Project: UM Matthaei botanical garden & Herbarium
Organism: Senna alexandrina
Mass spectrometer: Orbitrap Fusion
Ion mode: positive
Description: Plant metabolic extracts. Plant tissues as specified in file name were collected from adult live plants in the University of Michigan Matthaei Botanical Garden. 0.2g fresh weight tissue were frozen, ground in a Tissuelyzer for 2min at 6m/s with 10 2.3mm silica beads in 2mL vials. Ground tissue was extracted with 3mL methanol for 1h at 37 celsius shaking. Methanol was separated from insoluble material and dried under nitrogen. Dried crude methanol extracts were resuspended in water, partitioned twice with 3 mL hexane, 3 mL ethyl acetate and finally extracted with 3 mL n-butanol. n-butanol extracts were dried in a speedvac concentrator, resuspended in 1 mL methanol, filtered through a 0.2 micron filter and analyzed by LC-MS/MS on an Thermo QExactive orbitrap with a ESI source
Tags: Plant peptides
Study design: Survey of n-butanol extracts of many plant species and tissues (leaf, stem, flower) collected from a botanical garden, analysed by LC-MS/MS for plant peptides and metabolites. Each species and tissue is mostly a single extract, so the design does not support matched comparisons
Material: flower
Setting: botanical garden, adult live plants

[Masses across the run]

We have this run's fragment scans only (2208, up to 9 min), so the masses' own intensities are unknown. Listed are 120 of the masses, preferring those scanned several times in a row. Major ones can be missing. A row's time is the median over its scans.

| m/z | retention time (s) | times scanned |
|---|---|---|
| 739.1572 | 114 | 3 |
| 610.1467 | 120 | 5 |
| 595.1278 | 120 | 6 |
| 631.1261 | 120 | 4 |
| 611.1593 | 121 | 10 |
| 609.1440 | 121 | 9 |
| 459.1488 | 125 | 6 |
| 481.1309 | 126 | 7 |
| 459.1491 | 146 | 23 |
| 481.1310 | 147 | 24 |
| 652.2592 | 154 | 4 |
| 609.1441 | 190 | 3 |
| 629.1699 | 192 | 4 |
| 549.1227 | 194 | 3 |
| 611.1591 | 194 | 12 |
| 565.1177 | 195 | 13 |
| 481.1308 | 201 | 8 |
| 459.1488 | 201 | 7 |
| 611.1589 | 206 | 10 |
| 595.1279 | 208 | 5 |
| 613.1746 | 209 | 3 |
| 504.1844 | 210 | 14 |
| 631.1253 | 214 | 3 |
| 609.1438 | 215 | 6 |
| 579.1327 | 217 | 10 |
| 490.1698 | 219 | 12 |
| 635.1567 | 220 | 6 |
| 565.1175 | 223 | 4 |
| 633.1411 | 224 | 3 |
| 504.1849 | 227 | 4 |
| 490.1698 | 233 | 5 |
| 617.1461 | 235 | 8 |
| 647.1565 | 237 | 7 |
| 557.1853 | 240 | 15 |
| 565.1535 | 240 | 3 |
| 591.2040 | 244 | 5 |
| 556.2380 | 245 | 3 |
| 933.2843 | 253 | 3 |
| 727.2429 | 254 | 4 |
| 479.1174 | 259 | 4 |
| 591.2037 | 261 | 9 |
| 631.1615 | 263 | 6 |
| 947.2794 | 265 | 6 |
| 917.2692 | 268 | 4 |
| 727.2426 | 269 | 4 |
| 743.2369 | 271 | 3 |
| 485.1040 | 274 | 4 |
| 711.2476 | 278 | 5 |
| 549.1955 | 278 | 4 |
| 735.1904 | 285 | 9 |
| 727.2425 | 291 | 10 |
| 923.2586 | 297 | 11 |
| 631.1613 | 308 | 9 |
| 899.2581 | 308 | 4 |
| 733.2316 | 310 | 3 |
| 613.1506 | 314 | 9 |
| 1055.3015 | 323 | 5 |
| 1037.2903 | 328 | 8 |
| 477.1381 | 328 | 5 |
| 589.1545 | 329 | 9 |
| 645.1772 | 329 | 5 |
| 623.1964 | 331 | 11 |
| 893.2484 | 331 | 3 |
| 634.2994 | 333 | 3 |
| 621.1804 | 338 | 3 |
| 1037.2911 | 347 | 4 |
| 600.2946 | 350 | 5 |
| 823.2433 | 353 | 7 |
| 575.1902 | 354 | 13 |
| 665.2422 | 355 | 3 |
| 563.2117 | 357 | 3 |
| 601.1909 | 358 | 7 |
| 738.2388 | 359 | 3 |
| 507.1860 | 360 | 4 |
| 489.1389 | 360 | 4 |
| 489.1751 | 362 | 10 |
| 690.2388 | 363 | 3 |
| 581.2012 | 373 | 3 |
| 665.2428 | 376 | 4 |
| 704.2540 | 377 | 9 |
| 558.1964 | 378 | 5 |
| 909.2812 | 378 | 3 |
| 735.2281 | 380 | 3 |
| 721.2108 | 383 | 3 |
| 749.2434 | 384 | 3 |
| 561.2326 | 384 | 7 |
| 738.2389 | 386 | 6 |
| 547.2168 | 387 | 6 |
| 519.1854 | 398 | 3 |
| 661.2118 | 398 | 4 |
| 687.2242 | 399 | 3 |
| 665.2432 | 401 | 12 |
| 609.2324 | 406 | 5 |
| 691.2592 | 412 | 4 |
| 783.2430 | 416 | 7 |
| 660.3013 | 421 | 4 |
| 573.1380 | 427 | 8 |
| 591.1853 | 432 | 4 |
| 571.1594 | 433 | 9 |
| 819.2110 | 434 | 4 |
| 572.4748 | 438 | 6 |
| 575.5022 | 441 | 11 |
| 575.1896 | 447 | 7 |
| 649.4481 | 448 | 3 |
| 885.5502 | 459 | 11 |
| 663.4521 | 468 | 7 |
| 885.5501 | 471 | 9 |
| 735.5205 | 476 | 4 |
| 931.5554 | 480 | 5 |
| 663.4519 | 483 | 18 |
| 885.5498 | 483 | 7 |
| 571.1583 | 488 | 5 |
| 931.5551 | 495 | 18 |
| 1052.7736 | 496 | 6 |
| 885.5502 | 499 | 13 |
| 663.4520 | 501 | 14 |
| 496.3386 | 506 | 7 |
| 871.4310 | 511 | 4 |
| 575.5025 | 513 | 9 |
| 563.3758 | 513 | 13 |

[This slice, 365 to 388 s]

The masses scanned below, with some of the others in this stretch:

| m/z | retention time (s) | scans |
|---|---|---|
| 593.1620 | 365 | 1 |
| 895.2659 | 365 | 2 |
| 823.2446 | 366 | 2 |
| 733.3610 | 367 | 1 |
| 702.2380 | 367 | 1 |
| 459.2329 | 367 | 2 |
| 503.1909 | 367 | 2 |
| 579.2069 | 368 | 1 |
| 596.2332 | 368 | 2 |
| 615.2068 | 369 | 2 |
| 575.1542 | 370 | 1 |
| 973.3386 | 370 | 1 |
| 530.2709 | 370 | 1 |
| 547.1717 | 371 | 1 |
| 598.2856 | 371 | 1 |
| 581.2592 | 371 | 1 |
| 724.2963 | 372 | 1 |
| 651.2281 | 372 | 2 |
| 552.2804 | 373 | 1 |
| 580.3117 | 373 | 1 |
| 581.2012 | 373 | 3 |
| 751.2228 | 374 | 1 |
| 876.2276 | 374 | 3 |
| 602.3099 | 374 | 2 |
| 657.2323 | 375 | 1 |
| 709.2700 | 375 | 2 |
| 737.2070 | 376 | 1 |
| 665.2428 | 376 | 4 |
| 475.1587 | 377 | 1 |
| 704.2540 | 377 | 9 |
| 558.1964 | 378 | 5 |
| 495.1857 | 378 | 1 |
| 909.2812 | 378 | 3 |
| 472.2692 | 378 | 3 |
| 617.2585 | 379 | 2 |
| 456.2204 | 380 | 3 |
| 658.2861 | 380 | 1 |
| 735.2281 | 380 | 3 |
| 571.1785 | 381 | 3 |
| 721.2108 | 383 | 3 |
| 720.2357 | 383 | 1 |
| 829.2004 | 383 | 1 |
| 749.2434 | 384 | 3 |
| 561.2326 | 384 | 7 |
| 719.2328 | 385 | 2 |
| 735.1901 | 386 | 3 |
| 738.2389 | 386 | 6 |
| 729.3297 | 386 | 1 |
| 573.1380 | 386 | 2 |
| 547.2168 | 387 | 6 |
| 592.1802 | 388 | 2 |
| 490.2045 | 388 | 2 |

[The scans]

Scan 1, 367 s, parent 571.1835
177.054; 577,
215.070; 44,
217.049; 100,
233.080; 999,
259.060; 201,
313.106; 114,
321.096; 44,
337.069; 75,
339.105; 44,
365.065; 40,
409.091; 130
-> Formula candidates: C29H31O12+ 0.20. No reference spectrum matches.

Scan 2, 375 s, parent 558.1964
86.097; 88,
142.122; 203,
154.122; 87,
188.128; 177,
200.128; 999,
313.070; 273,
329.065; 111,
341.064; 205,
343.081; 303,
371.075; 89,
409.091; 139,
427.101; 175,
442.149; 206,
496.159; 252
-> Formula candidates: C28H32NO11+ 0.65; C21H37NO14P+ 0.09. If C28H32NO11+: assigned ions: 496.159 C26H26NO9+, 442.149 C23H24NO8+, 427.101 C22H19O9+, 409.091 C22H17O8+, 371.075 C19H15O8+, 343.081 C18H15O7+, 341.064 C18H13O7+, 329.065 C17H13O7+, 313.070 C17H13O6+, 200.128 C10H18NO3+, 188.128 C9H18NO3+, 154.122 C9H16NO+, 142.122 C8H16NO+, 86.097 C5H12N+. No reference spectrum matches.

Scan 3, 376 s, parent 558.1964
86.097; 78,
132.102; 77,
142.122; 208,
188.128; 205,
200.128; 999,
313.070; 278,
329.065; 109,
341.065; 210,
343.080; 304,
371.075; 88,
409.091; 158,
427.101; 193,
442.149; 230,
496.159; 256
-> Formula candidates: C28H32NO11+ 0.59. If C28H32NO11+: fragment formulas: 496.159 C26H26NO9+, 442.149 C23H24NO8+, 427.101 C22H19O9+, 409.091 C22H17O8+, 371.075 C19H15O8+, 343.080 C18H15O7+, 341.065 C18H13O7+, 329.065 C17H13O7+, 313.070 C17H13O6+, 200.128 C10H18NO3+, 188.128 C9H18NO3+, 142.122 C8H16NO+, 132.102 C6H14NO2+, 86.097 C5H12N+. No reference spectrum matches.

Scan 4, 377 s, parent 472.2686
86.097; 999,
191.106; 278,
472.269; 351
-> Tentative composition C27H38NO6+. A better scan would help confirm this.
Fragment ions: 86.097 C5H12N+; 191.106 C12H15O2+; 472.269 C27H38NO6+ precursor

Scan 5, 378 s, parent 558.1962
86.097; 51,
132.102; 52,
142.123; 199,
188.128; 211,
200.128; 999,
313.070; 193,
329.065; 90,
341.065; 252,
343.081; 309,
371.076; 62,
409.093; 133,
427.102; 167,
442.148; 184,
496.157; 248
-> Fragments with one fitting formula: 142.123 C8H16NO+, 86.097 C5H12N+. Formula candidates: C26H33NNaO11+ 0.09. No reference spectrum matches.

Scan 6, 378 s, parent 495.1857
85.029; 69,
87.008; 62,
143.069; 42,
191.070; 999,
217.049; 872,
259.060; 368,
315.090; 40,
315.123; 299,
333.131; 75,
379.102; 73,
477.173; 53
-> Tentative composition C24H31O11+.
Fragment ions: 85.029 C4H5O2+; 87.008 C3H3O3+; 191.070 C11H11O3+; 217.049 C12H9O4+; 259.060 C14H11O5+; 315.123 C18H19O5+ loss of C6H12O6; 379.102 C18H19O9+ loss of C6H12O2

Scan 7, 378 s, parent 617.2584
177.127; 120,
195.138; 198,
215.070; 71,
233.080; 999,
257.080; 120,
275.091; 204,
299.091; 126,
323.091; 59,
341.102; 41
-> Ion C32H41O12+, likely [M+H]+ of C32H40O12; structure open.
Fragment ions: 177.127 C12H17O+; 195.138 C12H19O2+; 215.070 C13H11O3+; 233.080 C13H13O4+; 257.080 C15H13O4+; 275.091 C15H15O5+; 299.091 C17H15O5+; 323.091 C19H15O5+; 341.102 C19H17O6+

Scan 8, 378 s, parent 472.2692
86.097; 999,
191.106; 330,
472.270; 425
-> Tentative composition C27H38NO6+. A better scan would help confirm this.
Fragment ions: 86.097 C5H12N+; 191.106 C12H15O2+; 472.270 C27H38NO6+ precursor

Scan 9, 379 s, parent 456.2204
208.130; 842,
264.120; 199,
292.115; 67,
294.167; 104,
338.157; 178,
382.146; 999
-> Neutral losses: C6H10O5 to 294.167. Formula candidates: C20H35NNaO9+ 0.42. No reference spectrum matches.

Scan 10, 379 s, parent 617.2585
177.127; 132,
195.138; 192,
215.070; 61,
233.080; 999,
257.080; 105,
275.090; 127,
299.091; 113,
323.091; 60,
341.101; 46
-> Ion C32H41O12+, likely [M+H]+ of C32H40O12; structure open.
Fragment ions: 177.127 C12H17O+; 195.138 C12H19O2+; 215.070 C13H11O3+; 233.080 C13H13O4+; 257.080 C15H13O4+; 275.090 C15H15O5+; 299.091 C17H15O5+; 323.091 C19H15O5+; 341.101 C19H17O6+

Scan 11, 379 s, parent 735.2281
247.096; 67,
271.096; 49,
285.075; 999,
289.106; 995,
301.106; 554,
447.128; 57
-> Formula candidates: C38H39O15+ 0.62. Top candidate: [M+H]+ of C38H38O15. If C38H39O15+: assigned ions: 447.128 C22H23O10+, 301.106 C17H17O5+, 289.106 C16H17O5+, 285.075 C16H13O5+, 271.096 C16H15O4+, 247.096 C14H15O4+. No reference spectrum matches.

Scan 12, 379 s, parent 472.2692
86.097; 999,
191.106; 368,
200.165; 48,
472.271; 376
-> Composition C27H38NO6+; not identified further. A better scan would help confirm this.
Fragment ions: 86.097 C5H12N+; 191.106 C12H15O2+; 200.165 C11H22NO2+; 472.271 C27H38NO6+ precursor

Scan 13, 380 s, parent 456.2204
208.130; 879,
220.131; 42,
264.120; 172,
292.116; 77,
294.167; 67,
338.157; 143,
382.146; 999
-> Formula candidates: C20H35NNaO9+ 0.45. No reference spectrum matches.

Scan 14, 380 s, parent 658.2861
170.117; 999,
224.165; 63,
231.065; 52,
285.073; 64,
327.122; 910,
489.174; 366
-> Composition C34H44NO12+; not identified further. This ion alone may not settle the call.
Fragment ions: 170.117 C9H16NO2+; 224.165 C13H22NO2+; 231.065 C13H11O4+; 327.122 C19H19O5+; 489.174 C25H29O10+ loss of C9H15NO2

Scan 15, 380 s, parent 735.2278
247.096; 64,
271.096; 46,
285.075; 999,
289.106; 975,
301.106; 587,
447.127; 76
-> Formula candidates: C38H39O15+ 0.63. Top candidate: [M+H]+ of C38H38O15. If C38H39O15+: fragment formulas: 447.127 C22H23O10+, 301.106 C17H17O5+, 289.106 C16H17O5+, 285.075 C16H13O5+, 271.096 C16H15O4+, 247.096 C14H15O4+. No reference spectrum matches.

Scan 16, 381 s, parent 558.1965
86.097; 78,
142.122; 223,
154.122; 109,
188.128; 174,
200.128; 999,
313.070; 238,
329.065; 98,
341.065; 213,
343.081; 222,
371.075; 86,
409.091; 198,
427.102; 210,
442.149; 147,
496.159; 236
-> Formula candidates: C28H32NO11+ 0.63. If C28H32NO11+: assigned ions: 496.159 C26H26NO9+, 442.149 C23H24NO8+, 427.102 C22H19O9+, 409.091 C22H17O8+, 371.075 C19H15O8+, 343.081 C18H15O7+, 341.065 C18H13O7+, 329.065 C17H13O7+, 313.070 C17H13O6+, 200.128 C10H18NO3+, 188.128 C9H18NO3+, 154.122 C9H16NO+, 142.122 C8H16NO+, 86.097 C5H12N+. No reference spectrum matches.

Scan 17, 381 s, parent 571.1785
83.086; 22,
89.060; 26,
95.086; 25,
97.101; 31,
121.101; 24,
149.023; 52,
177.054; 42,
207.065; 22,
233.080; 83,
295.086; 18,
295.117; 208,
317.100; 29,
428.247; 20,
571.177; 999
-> Tentative composition C27H32NaO12+.
Fragment ions: 83.086 C6H11+; 89.060 C4H9O2+; 95.086 C7H11+; 97.101 C7H13+; 121.101 C9H13+; 149.023 C8H5O3+; 177.054 C10H9O3+; 207.065 C11H11O4+; 233.080 C13H13O4+; 295.117 C15H19O6+; 317.100 C15H18NaO6+; 571.177 C27H32NaO12+ precursor

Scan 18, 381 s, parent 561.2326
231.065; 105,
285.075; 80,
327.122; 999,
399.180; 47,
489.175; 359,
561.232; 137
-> Formula candidates: C29H37O11+ 0.85. Top candidate: [M+H]+ of C29H36O11. If C29H37O11+: fragment formulas: 489.175 C25H29O10+, 399.180 C23H27O6+, 327.122 C19H19O5+, 285.075 C16H13O5+, 231.065 C13H11O4+. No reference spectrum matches.

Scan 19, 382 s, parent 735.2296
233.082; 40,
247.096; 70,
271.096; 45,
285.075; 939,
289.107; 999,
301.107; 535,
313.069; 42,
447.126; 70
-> Formula candidates: C29H44NaO20+ 0.09. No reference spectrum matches.

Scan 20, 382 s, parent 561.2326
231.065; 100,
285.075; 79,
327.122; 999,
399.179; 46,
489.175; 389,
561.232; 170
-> Formula candidates: C29H37O11+ 0.85. If C29H37O11+: assigned ions: 489.175 C25H29O10+, 399.179 C23H27O6+, 327.122 C19H19O5+, 285.075 C16H13O5+, 231.065 C13H11O4+. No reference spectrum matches.

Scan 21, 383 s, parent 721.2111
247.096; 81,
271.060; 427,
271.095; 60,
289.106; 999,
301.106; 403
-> Formula candidates: C35H38NaO15+ 0.21. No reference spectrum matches.

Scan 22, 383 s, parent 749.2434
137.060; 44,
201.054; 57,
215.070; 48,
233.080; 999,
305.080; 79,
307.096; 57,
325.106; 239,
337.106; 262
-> Formula candidates: C39H41O15+ 0.64. Top candidate: [M+H]+ of C39H40O15. If C39H41O15+: fragments: 337.106 C20H17O5+, 325.106 C19H17O5+, 307.096 C19H15O4+, 305.080 C19H13O4+, 233.080 C13H13O4+, 215.070 C13H11O3+, 201.054 C12H9O3+, 137.060 C8H9O2+. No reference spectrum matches.

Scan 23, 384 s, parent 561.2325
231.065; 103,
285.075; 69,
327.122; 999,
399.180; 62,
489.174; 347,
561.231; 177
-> Tentative composition C27H38NaO11+. A better scan would help confirm this.
Fragment ions: 231.065 C13H11O4+; 561.231 C27H38NaO11+ precursor

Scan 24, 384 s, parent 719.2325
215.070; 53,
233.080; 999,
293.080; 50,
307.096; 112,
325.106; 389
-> Formula candidates: C38H39O14+ 0.61; C31H44O17P+ 0.19. Top candidate: [M+H]+ of C38H38O14. If C38H39O14+: fragment formulas: 325.106 C19H17O5+, 307.096 C19H15O4+, 293.080 C18H13O4+, 233.080 C13H13O4+, 215.070 C13H11O3+. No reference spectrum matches.

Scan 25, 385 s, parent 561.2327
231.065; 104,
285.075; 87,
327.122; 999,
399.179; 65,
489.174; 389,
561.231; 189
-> Formula candidates: C29H37O11+ 0.86; C22H42O14P+ 0.08. If C29H37O11+: assigned product ions: 489.174 C25H29O10+, 399.179 C23H27O6+, 327.122 C19H19O5+, 285.075 C16H13O5+, 231.065 C13H11O4+. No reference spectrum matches.

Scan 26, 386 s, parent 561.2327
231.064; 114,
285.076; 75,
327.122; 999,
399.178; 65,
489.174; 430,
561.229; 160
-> Tentative composition C27H38NaO11+. A better scan would help confirm this.
Fragment ions: 231.064 C13H11O4+; 285.076 C16H13O5+; 399.178 C21H28NaO6+ loss of C6H10O5; 561.229 C27H38NaO11+ precursor

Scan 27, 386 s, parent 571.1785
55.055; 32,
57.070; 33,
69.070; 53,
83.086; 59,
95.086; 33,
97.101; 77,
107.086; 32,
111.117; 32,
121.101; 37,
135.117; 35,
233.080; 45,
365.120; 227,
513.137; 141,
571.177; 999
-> Tentative composition C27H32NaO12+.
Fragment ions: 55.055 C4H7+; 57.070 C4H9+; 69.070 C5H9+; 83.086 C6H11+; 95.086 C7H11+; 97.101 C7H13+; 107.086 C8H11+; 111.117 C8H15+; 121.101 C9H13+; 135.117 C10H15+; 233.080 C13H13O4+; 365.120 C16H22NaO8+; 513.137 C24H26NaO11+ loss of C3H6O; 571.177 C27H32NaO12+ precursor

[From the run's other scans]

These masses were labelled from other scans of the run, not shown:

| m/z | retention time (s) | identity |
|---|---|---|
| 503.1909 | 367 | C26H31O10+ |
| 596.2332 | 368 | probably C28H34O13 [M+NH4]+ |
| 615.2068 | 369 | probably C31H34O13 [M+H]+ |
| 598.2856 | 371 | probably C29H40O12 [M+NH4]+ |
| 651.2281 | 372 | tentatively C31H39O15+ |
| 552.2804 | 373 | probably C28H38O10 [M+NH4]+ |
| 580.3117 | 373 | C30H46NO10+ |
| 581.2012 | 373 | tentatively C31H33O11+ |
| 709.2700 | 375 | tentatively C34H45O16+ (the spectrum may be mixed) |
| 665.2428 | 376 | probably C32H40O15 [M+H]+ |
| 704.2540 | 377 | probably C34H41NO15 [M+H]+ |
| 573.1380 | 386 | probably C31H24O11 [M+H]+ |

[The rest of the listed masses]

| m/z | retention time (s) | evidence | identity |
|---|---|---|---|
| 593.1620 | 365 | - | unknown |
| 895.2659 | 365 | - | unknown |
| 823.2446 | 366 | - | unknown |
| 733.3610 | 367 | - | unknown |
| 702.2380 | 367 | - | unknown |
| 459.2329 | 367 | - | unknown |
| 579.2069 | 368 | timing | probably [M+H]+ of the molecule that gives 596.2332 (C28H34O13) |
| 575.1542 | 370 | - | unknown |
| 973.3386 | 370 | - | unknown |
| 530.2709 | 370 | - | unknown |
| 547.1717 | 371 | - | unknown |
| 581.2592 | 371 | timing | probably [M+H]+ of the molecule that gives 598.2856 (C29H40O12) |
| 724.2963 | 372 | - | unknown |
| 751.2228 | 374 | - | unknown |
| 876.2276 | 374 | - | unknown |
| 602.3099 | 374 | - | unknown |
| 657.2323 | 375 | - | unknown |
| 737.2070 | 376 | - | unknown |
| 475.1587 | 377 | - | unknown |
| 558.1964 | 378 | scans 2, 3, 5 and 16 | unknown |
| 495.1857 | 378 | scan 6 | tentatively C24H31O11+ |
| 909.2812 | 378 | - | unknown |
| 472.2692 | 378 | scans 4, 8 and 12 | tentatively C27H38NO6+ |
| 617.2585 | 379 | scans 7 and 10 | probably C32H40O12 [M+H]+ |
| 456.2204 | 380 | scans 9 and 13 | unknown |
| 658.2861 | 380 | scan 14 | probably C34H44NO12+ |
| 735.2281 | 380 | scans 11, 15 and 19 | unknown |
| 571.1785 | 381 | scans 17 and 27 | tentatively C27H32NaO12+ |
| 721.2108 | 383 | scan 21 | unknown |
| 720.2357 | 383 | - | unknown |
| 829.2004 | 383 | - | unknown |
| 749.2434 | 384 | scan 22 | unknown |
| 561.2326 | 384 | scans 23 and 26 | tentatively C27H38NaO11+ |
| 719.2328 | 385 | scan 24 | unknown |
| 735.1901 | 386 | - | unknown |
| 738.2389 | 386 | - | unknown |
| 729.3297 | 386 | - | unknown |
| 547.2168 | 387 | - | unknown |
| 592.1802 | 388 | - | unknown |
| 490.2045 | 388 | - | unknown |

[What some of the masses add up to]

- At 368 s, 2 masses probably come from one molecule, C28H34O13: 596.2332 [M+NH4]+ and 579.2069 [M+H]+.
- At 371 s, 2 masses probably come from one molecule, C29H40O12: 598.2856 [M+NH4]+ and 581.2592 [M+H]+.